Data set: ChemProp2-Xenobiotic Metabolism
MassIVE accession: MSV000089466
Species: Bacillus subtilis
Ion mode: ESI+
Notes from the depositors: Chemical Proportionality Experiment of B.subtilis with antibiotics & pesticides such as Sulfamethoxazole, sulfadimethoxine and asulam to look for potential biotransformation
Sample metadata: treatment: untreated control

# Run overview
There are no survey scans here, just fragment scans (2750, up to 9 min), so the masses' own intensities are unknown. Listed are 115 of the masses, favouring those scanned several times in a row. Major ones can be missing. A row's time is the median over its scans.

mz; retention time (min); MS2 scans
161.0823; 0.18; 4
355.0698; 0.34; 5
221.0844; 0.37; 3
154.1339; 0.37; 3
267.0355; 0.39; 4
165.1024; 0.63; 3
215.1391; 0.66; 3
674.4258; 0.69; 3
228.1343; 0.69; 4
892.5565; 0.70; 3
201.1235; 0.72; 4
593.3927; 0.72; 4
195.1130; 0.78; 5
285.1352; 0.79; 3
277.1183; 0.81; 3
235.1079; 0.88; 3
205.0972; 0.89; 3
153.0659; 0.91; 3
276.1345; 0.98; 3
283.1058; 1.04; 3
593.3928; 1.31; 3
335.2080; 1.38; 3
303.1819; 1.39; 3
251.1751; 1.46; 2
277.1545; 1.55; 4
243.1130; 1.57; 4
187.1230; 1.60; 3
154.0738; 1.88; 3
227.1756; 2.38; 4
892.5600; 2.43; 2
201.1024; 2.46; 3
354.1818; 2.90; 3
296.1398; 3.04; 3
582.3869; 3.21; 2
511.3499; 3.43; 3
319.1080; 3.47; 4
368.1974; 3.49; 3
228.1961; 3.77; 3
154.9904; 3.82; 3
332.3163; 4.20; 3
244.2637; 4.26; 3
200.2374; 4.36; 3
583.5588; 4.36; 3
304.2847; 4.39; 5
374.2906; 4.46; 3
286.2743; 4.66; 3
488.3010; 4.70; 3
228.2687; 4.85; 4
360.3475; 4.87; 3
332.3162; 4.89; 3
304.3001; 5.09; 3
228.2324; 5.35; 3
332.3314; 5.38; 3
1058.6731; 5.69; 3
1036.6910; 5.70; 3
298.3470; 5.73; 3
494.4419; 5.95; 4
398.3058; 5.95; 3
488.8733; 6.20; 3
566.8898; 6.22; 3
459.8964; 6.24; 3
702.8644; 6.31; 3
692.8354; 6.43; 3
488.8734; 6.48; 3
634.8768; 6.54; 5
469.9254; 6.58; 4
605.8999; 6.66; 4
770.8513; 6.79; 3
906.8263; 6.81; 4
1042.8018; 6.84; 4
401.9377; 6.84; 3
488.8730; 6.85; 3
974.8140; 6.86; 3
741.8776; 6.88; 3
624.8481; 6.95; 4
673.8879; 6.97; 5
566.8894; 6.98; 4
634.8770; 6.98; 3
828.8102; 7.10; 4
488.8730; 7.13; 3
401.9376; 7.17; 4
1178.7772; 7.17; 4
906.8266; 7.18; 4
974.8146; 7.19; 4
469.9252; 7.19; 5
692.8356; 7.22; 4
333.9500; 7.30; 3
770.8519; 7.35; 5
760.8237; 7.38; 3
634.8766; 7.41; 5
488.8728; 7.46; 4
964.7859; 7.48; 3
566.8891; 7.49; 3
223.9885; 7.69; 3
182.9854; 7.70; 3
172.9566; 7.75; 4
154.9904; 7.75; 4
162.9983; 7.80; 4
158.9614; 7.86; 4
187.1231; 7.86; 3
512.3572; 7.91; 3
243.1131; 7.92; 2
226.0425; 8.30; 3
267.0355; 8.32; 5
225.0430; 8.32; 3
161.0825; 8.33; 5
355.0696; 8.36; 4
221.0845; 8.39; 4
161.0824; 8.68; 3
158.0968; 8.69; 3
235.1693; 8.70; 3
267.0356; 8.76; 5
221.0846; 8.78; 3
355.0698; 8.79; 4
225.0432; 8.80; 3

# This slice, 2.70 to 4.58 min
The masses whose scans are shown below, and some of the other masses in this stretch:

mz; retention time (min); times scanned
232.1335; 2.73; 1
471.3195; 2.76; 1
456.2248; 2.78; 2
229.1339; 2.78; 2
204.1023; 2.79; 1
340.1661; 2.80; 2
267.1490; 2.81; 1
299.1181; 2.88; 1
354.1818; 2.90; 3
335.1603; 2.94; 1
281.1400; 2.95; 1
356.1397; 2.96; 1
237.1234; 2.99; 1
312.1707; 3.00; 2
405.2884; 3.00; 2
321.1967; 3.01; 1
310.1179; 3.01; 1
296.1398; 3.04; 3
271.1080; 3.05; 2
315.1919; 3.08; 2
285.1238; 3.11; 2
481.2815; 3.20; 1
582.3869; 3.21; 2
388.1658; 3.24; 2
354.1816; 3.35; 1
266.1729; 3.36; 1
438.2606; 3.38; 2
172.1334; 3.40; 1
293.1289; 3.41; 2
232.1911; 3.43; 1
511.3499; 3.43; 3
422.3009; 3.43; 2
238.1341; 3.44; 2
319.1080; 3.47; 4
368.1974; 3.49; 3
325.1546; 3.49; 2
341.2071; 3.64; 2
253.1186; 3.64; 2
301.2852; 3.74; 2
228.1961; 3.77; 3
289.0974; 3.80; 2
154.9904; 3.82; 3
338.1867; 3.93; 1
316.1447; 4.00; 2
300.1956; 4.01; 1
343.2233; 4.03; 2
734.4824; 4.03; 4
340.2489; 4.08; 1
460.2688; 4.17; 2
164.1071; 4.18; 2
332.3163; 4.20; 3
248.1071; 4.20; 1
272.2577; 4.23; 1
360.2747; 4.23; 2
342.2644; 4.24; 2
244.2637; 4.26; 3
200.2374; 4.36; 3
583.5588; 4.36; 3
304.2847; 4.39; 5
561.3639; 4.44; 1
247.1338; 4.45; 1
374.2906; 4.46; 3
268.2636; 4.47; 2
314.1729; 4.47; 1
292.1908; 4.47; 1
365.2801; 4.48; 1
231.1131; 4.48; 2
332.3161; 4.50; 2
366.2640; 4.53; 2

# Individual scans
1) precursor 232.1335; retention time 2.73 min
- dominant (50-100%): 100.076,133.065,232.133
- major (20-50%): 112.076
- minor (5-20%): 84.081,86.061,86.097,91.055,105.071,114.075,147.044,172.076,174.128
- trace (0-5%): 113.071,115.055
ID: C14H18NO2+; most likely C14H17NO2 as [M+H]+. No structure assigned. Confidence 0.86.
Candidates for C14H17NO2 [M+H]+, with the chance of each:
  0.07 CC(C)=CC(=O)NC1c2ccccc2CC1O
  0.06 CC=C(C)C(=O)NC1c2ccccc2CC1O
  0.05 O=C(NC1c2ccccc2CC1O)C1CCC1
  0.04 CC1(C(=O)NC2c3ccccc3CC2O)CC1
  0.78 something else
Peak assignments:
  84.081 C5H10N+
  86.061 C4H8NO+
  86.097 C5H12N+
  91.055 C7H7+
  100.076 C5H10NO+
  105.071 C8H9+
  112.076 C6H10NO+
  133.065 C9H9O+ loss of C5H9NO
  147.044 C9H7O2+ loss of C5H11N
  172.076 C11H10NO+ loss of C3H8O
  174.128 C12H16N+ loss of C2H2O2
  232.133 C14H18NO2+ (precursor)

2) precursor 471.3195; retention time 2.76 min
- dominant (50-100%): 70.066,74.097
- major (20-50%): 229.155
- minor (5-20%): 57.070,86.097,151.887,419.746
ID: Low-mass fragments fit 86.097 C5H12N+, 57.070 C4H9+.

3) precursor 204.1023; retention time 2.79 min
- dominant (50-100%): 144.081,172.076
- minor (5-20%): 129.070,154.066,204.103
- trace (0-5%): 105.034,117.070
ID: Ion formula C12H14NO2+; adduct and structure open. Confidence 1.00.
Peak assignments:
  129.070 C10H9+ loss of C2H5NO2
  144.081 C10H10N+ loss of C2H4O2
  154.066 C11H8N+
  172.076 C11H10NO+ loss of CH4O
  204.103 C12H14NO2+ (precursor)

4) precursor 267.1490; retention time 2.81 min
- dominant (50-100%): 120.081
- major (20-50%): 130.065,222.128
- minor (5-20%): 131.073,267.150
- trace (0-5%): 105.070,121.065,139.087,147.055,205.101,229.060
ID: Ion formula C17H19N2O+; adduct and structure open. Confidence 0.99.
Peak assignments:
  120.081 C8H10N+
  121.065 C8H9O+
  130.065 C9H8N+
  131.073 C9H9N+•
  139.087 C7H11N2O+
  205.101 C16H13+ loss of CH6N2O
  222.128 C16H16N+ loss of CH3NO
  267.150 C17H19N2O+ (precursor)

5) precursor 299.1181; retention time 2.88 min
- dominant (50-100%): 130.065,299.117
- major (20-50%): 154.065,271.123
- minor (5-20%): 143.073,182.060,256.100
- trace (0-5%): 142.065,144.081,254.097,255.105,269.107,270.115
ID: Ion formula probably C20H15N2O+. Confidence 0.75.
Peak assignments:
  130.065 C9H8N+
  143.073 C10H9N+•
  144.081 C10H10N+
  154.065 C11H8N+
  182.060 C12H8NO+
  271.123 C19H15N2+ loss of CO
  299.117 C20H15N2O+ (precursor)

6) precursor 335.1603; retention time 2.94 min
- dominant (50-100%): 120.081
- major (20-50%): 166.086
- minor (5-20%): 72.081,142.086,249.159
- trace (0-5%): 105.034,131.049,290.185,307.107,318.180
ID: C17H23N2O5+; most likely C17H22N2O5 as [M+H]+. No structure assigned. Confidence 0.97. Likely class: Carboxylic acids and derivatives.
Candidates for C17H22N2O5 [M+H]+, with the chance of each:
  0.20 CC(=O)C(=O)NC(C(=O)NC(Cc1ccccc1)C(=O)O)C(C)C (in silico)
  0.80 something else
Peak assignments:
  72.081 C4H10N+
  105.034 C7H5O+
  120.081 C8H10N+
  142.086 C7H12NO2+
  166.086 C9H12NO2+
  249.159 C14H21N2O2+ loss of C3H2O3

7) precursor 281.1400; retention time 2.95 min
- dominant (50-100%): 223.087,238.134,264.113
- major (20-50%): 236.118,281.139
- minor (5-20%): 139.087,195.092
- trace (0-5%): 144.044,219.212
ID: C16H17N4O+; most likely C16H16N4O as [M+H]+. No structure assigned. Confidence 0.86.
Peak assignments:
  139.087 C7H11N2O+
  195.092 C13H11N2+ loss of C3H6N2O
  223.087 C14H11N2O+ loss of C2H6N2
  236.118 C15H14N3+ loss of CH3NO
  238.134 C15H16N3+ loss of HNCO
  264.113 C16H14N3O+ loss of NH3
  281.139 C16H17N4O+ (precursor)

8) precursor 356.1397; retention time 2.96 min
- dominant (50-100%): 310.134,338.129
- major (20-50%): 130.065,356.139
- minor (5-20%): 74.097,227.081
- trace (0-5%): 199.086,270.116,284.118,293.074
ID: C22H18N3O2+; most likely C22H17N3O2 as [M+H]+. No structure assigned. Confidence 0.91.
Peak assignments:
  130.065 C9H8N+
  199.086 C12H11N2O+
  310.134 C21H16N3+ loss of CH2O2
  338.129 C22H16N3O+ loss of H2O
  356.139 C22H18N3O2+ (precursor)

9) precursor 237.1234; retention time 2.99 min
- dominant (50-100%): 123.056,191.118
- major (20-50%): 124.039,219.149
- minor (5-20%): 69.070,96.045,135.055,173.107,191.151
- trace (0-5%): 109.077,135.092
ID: Ion formula C12H17N2O3+; adduct and structure open. Confidence 1.00. Likely class: Carboxylic acids and derivatives.
Peak assignments:
  69.070 C5H9+
  96.045 C5H6NO+
  123.056 C6H7N2O+
  124.039 C6H6NO2+
  135.055 C7H7N2O+
  173.107 C11H13N2+ loss of CH2O2 + H2O
  191.118 C11H15N2O+ loss of CH2O2

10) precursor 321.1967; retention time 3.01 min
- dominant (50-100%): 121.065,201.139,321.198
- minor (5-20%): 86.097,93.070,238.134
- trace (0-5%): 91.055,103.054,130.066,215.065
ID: Ion formula C21H25N2O+; adduct and structure open. Confidence 0.99.
Peak assignments:
  86.097 C5H12N+
  93.070 C7H9+
  121.065 C8H9O+
  201.139 C13H17N2+
  321.198 C21H25N2O+ (precursor)

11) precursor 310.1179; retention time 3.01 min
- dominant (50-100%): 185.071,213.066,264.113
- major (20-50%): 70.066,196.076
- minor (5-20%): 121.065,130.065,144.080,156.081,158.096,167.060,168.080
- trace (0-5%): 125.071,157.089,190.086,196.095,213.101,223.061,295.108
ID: C17H16N3O3+; most likely C17H15N3O3 as [M+H]+. No structure assigned. Confidence 0.96.
Candidates for C17H15N3O3 [M+H]+, with the chance of each:
  0.41 O=C(O)C1CCCN1C(=O)c1cc2c(cn1)[nH]c1ccccc12
  0.59 something else
Peak assignments:
  70.066 C4H8N+
  121.065 C8H9O+
  130.065 C9H8N+
  144.080 C10H10N+
  156.081 C11H10N+
  158.096 C11H12N+
  167.060 C11H7N2+
  168.080 C12H10N+
  185.071 C11H9N2O+
  190.086 C11H12NO2+
  196.076 C13H10NO+
  213.066 C12H9N2O2+ loss of C5H7NO
  264.113 C16H14N3O+ loss of CH2O2

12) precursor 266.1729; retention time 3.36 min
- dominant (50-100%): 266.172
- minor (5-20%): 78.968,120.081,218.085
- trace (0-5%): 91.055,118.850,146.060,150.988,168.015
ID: Ion formula C13H25NNaO3+; adduct and structure open. Another ion of the same compound would help confirm this.

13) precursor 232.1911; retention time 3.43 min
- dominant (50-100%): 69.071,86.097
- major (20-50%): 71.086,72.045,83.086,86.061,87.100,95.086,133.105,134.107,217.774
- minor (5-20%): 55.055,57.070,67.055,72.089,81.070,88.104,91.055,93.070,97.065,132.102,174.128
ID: Ion formula probably C12H26NO3+. This spectrum alone may not be enough to confirm it. Confidence 0.76.
Peak assignments:
  55.055 C4H7+
  57.070 C4H9+
  67.055 C5H7+
  69.071 C5H9+
  71.086 C5H11+
  72.045 C3H6NO+
  81.070 C6H9+
  83.086 C6H11+
  86.061 C4H8NO+
  86.097 C5H12N+
  91.055 C7H7+
  93.070 C7H9+
  95.086 C7H11+
  97.065 C6H9O+
  132.102 C6H14NO2+

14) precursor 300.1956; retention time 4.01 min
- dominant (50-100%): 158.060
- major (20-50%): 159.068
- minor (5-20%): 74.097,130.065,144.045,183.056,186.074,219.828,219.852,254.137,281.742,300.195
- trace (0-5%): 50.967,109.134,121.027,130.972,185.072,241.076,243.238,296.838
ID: Low-mass fragments fit 130.065 C9H8N+. Ranked ion formulas (unconfirmed): C19H26NO2+ 0.37.

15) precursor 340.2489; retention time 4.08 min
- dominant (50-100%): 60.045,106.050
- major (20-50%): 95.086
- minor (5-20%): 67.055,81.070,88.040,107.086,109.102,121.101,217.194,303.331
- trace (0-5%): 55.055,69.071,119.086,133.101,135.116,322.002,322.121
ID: C19H34NO4+; most likely C19H33NO4 as [M+H]+. No structure assigned. Confidence 0.79. Likely class: Carboxylic acids and derivatives.
Peak assignments:
  60.045 C2H6NO+
  67.055 C5H7+
  69.071 C5H9+
  81.070 C6H9+
  88.040 C3H6NO2+
  95.086 C7H11+
  106.050 C3H8NO3+
  107.086 C8H11+
  109.102 C8H13+
  119.086 C9H11+
  121.101 C9H13+
  135.116 C10H15+

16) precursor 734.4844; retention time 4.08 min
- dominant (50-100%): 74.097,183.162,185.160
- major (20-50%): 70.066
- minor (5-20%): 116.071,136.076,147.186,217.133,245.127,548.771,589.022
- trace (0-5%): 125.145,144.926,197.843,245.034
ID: Low-mass fragments fit 136.076 C8H10NO+, 116.071 C5H10NO2+. Commonly read as 136.076 (tyrosine immonium), though other structures fit.

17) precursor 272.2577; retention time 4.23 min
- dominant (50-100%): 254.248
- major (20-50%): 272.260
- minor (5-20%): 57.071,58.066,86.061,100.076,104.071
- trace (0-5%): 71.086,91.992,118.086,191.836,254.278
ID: C16H34NO2+; most likely C16H33NO2 as [M+H]+. No structure assigned. Confidence 0.79.
Candidates for C16H33NO2 [M+H]+, with the chance of each:
  0.11 CCCCCCCCCCCCN1CCOC(O)C1 (in silico)
  0.89 something else
Peak assignments:
  57.071 C4H9+
  58.066 C3H8N+
  71.086 C5H11+
  86.061 C4H8NO+
  100.076 C5H10NO+
  104.071 C4H10NO2+
  118.086 C5H12NO2+
  254.248 C16H32NO+ loss of H2O
  272.260 C16H34NO2+ (precursor)

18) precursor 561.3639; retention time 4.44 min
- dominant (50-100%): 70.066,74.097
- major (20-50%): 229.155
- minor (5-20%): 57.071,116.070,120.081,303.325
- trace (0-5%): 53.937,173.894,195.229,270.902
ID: Low-mass fragments fit 120.081 C8H10N+, 116.070 C5H10NO2+. Commonly read as 120.081 (phenylalanine immonium), though other structures fit.

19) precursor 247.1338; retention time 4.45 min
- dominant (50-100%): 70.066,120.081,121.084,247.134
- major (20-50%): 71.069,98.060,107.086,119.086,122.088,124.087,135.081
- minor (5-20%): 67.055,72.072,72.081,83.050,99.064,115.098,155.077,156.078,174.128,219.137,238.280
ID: Low-mass fragments fit 174.128 C12H16N+, 135.081 C9H11O+, 124.087 C6H10N3+, 119.086 C9H11+, 115.098 C4H11N4+, 107.086 C8H11+, 98.060 C5H8NO+, 83.050 C5H7O+, 72.081 C4H10N+, 67.055 C5H7+.

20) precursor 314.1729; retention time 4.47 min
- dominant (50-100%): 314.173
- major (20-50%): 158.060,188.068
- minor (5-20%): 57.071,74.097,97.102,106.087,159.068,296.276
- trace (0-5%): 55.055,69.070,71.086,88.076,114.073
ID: [M+Na]+ of C17H25NO3; a weak lead is Phe-C8:0, CCCCCCCC(=O)NC(Cc1ccccc1)C(=O)O or something close to it. Confidence 0.57.
Candidates for C17H25NO3 [M+Na]+, with the chance of each:
  0.33 Phe-C8:0, CCCCCCCC(=O)NC(Cc1ccccc1)C(=O)O
  0.11 3-phenyl-2-(2-propylpentanoylamino)propanoic acid, CCCC(CCC)C(=O)NC(Cc1ccccc1)C(=O)O
  0.56 something else
Peak assignments:
  55.055 C4H7+
  57.071 C4H9+
  69.070 C5H9+
  71.086 C5H11+
  74.097 C4H12N+
  88.076 C4H10NO+
  97.102 C7H13+
  106.087 C4H12NO2+
  158.060 C10H8NO+
  159.068 C10H9NO+•
  188.068 C9H11NNaO2+
  314.173 C17H25NNaO3+ (precursor)

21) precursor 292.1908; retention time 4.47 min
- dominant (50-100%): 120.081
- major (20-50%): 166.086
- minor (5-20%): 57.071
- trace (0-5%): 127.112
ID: Elutes with scan 20, and together they fit one molecule, C17H25NO3, as [M+Na]+ there and [M+H]+ here. C17H25NO3, seen as [M+H]+. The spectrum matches Phe-C8:0, CCCCCCCC(=O)NC(Cc1ccccc1)C(=O)O (MSI level 2).
Peak assignments:
  57.071 C4H9+ (*CCCC)
  120.081 C8H10N+ phenylalanine immonium
  127.112 C8H15O+ (*C(=O)CCCCCCC)
  166.086 C9H12NO2+ (*NC(Cc1ccccc1)C(=O)O)

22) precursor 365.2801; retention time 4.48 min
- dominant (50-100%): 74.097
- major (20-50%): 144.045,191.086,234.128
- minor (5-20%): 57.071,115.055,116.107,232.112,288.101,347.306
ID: Low-mass fragments fit 116.107 C6H14NO+, 115.055 C9H7+.

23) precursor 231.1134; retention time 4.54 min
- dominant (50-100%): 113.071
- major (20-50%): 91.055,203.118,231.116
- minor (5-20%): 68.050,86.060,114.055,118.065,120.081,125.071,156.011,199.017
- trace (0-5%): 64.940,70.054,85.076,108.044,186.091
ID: C13H15N2O2+; most likely C13H14N2O2 as [M+H]+. No structure assigned. Confidence 0.71.
Candidates for C13H14N2O2 [M+H]+, with the chance of each:
  0.11 2-benzyl-4-(dimethylaminomethylidene)-1,3-oxazol-5-one, CN(C)C=C1N=C(Cc2ccccc2)OC1=O
  0.89 something else
Peak assignments:
  68.050 C4H6N+
  86.060 C4H8NO+
  91.055 C7H7+
  108.044 C6H6NO+
  113.071 C5H9N2O+
  114.055 C5H8NO2+
  118.065 C8H8N+
  120.081 C8H10N+
  125.071 C6H9N2O+
  186.091 C12H12NO+ loss of CH3NO
  203.118 C12H15N2O+ loss of CO

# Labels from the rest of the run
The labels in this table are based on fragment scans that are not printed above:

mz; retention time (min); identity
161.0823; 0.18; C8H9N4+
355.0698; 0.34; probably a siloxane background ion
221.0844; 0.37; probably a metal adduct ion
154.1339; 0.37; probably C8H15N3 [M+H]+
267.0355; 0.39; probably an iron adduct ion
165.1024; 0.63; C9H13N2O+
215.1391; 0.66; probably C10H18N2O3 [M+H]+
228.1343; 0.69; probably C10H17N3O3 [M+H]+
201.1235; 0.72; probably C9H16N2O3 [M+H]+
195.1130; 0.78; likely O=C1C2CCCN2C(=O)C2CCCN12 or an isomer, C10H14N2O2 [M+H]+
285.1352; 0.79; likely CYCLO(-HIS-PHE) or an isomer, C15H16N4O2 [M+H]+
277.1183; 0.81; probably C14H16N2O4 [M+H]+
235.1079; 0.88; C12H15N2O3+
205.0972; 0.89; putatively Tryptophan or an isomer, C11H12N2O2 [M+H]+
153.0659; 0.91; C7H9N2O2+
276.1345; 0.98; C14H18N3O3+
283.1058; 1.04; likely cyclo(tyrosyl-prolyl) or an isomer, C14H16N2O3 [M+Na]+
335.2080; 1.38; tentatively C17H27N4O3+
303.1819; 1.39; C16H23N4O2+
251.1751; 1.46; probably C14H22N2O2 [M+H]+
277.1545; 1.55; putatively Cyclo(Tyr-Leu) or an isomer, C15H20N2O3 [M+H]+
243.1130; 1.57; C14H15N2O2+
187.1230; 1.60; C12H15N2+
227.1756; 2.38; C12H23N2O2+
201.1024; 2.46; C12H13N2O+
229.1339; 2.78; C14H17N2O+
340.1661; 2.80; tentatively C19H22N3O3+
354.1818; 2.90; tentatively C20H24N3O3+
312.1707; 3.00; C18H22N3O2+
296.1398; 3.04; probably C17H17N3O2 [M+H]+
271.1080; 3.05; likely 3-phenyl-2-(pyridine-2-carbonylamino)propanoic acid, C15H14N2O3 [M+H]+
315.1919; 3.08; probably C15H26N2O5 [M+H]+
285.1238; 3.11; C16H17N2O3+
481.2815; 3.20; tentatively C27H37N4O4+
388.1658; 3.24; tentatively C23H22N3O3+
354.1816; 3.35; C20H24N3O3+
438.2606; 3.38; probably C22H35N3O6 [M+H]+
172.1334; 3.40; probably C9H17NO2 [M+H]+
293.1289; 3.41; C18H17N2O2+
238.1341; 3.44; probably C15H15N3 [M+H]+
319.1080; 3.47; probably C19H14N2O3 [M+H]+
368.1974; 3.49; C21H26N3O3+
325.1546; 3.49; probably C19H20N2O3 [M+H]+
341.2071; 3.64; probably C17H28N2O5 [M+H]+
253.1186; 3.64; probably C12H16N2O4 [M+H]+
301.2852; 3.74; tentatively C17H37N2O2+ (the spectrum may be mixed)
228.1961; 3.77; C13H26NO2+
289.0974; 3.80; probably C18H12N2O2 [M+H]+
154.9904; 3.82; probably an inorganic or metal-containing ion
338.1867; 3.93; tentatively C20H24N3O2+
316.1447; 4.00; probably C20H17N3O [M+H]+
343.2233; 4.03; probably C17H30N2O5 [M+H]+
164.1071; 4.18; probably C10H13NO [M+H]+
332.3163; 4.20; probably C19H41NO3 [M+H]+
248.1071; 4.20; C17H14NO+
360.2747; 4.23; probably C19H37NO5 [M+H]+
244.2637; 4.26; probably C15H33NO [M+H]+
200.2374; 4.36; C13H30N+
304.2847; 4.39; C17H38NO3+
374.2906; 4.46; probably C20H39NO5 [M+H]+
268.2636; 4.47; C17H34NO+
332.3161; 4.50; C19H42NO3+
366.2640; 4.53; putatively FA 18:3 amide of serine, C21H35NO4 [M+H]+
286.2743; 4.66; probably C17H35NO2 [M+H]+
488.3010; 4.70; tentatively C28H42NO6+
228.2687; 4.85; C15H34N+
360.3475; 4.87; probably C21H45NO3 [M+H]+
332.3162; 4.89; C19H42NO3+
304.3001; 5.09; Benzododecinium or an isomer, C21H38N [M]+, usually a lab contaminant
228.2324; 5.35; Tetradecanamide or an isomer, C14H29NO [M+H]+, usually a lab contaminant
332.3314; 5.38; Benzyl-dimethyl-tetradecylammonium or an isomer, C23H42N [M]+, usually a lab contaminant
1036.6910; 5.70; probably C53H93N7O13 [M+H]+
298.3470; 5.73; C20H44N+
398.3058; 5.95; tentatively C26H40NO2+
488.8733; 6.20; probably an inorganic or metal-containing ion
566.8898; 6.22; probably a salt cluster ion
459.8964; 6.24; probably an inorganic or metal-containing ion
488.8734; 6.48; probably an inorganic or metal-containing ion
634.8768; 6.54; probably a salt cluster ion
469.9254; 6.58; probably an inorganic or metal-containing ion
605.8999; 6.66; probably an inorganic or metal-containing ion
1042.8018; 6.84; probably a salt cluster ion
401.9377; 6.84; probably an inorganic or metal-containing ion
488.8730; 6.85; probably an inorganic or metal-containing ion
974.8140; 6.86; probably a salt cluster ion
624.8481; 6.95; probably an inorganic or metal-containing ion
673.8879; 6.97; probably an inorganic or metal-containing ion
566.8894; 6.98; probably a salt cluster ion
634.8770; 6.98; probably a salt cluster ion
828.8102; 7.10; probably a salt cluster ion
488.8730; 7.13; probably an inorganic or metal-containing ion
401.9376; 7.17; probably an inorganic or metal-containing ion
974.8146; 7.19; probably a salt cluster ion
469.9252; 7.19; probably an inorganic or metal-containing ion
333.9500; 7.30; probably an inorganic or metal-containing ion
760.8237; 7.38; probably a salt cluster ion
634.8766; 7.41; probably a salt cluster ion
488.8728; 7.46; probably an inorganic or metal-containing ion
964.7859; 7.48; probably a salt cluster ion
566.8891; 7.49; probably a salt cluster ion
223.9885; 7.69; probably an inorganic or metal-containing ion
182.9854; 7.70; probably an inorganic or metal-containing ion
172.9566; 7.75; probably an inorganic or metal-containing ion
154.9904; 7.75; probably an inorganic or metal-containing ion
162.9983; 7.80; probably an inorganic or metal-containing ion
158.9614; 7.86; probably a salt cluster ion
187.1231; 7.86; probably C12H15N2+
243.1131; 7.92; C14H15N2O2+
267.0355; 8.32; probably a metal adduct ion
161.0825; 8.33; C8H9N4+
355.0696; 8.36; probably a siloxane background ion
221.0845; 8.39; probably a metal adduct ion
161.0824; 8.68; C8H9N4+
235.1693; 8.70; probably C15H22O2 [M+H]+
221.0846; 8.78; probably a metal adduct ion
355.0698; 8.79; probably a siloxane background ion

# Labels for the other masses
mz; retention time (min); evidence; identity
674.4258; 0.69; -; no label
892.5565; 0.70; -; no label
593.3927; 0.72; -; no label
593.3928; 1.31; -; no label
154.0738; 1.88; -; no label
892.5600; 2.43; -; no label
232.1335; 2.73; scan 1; probably C14H17NO2 [M+H]+
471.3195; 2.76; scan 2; no label
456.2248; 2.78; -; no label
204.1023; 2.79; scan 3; C12H14NO2+
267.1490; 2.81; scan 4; C17H19N2O+
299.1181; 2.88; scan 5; tentatively C20H15N2O+
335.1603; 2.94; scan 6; probably C17H22N2O5 [M+H]+
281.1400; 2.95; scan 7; probably C16H16N4O [M+H]+
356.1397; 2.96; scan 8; probably C22H17N3O2 [M+H]+
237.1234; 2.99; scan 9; C12H17N2O3+
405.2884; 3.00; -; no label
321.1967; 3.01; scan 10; C21H25N2O+
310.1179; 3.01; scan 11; probably C17H15N3O3 [M+H]+
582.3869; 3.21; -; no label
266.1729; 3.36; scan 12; probably C13H25NNaO3+
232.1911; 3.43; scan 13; tentatively C12H26NO3+
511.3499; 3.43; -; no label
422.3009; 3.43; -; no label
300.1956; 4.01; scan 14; no label
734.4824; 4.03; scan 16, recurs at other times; no label (perhaps background, or a peak's tail)
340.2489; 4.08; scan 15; probably C19H33NO4 [M+H]+
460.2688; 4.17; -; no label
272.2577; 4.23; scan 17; probably C16H33NO2 [M+H]+
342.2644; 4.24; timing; probably [M+H-H2O]+ of the molecule that gives 360.2747 (C19H37NO5)
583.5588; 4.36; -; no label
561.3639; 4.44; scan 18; no label
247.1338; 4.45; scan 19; no label
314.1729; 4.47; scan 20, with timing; probably [M+Na]+ of the molecule that gives 292.1908 (putatively Phe-C8:0)
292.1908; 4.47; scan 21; putatively Phe-C8:0, C17H25NO3 [M+H]+
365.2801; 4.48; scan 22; no label
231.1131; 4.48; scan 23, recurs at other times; probably C13H14N2O2 [M+H]+ (perhaps background, or a peak's tail)
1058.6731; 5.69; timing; probably [M+Na]+ of the molecule that gives 1036.6910 (C53H93N7O13)
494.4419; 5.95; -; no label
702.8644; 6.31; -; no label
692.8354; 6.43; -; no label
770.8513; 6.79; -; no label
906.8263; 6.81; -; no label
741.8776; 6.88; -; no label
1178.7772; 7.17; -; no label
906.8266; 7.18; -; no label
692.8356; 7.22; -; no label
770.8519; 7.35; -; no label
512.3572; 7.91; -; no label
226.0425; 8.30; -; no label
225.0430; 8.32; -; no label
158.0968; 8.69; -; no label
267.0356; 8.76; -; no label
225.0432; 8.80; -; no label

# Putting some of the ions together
- At 4.23 min, 2 masses probably come from one molecule, C19H37NO5: 360.2747 [M+H]+ and 342.2644 [M+H-H2O]+.
- At 4.47 min, 2 masses probably come from one molecule, putatively Phe-C8:0 (C17H25NO3): 292.1908 [M+H]+ and 314.1729 [M+Na]+.
- At 5.70 min, 2 masses probably come from one molecule, C53H93N7O13: 1036.6910 [M+H]+ and 1058.6731 [M+Na]+.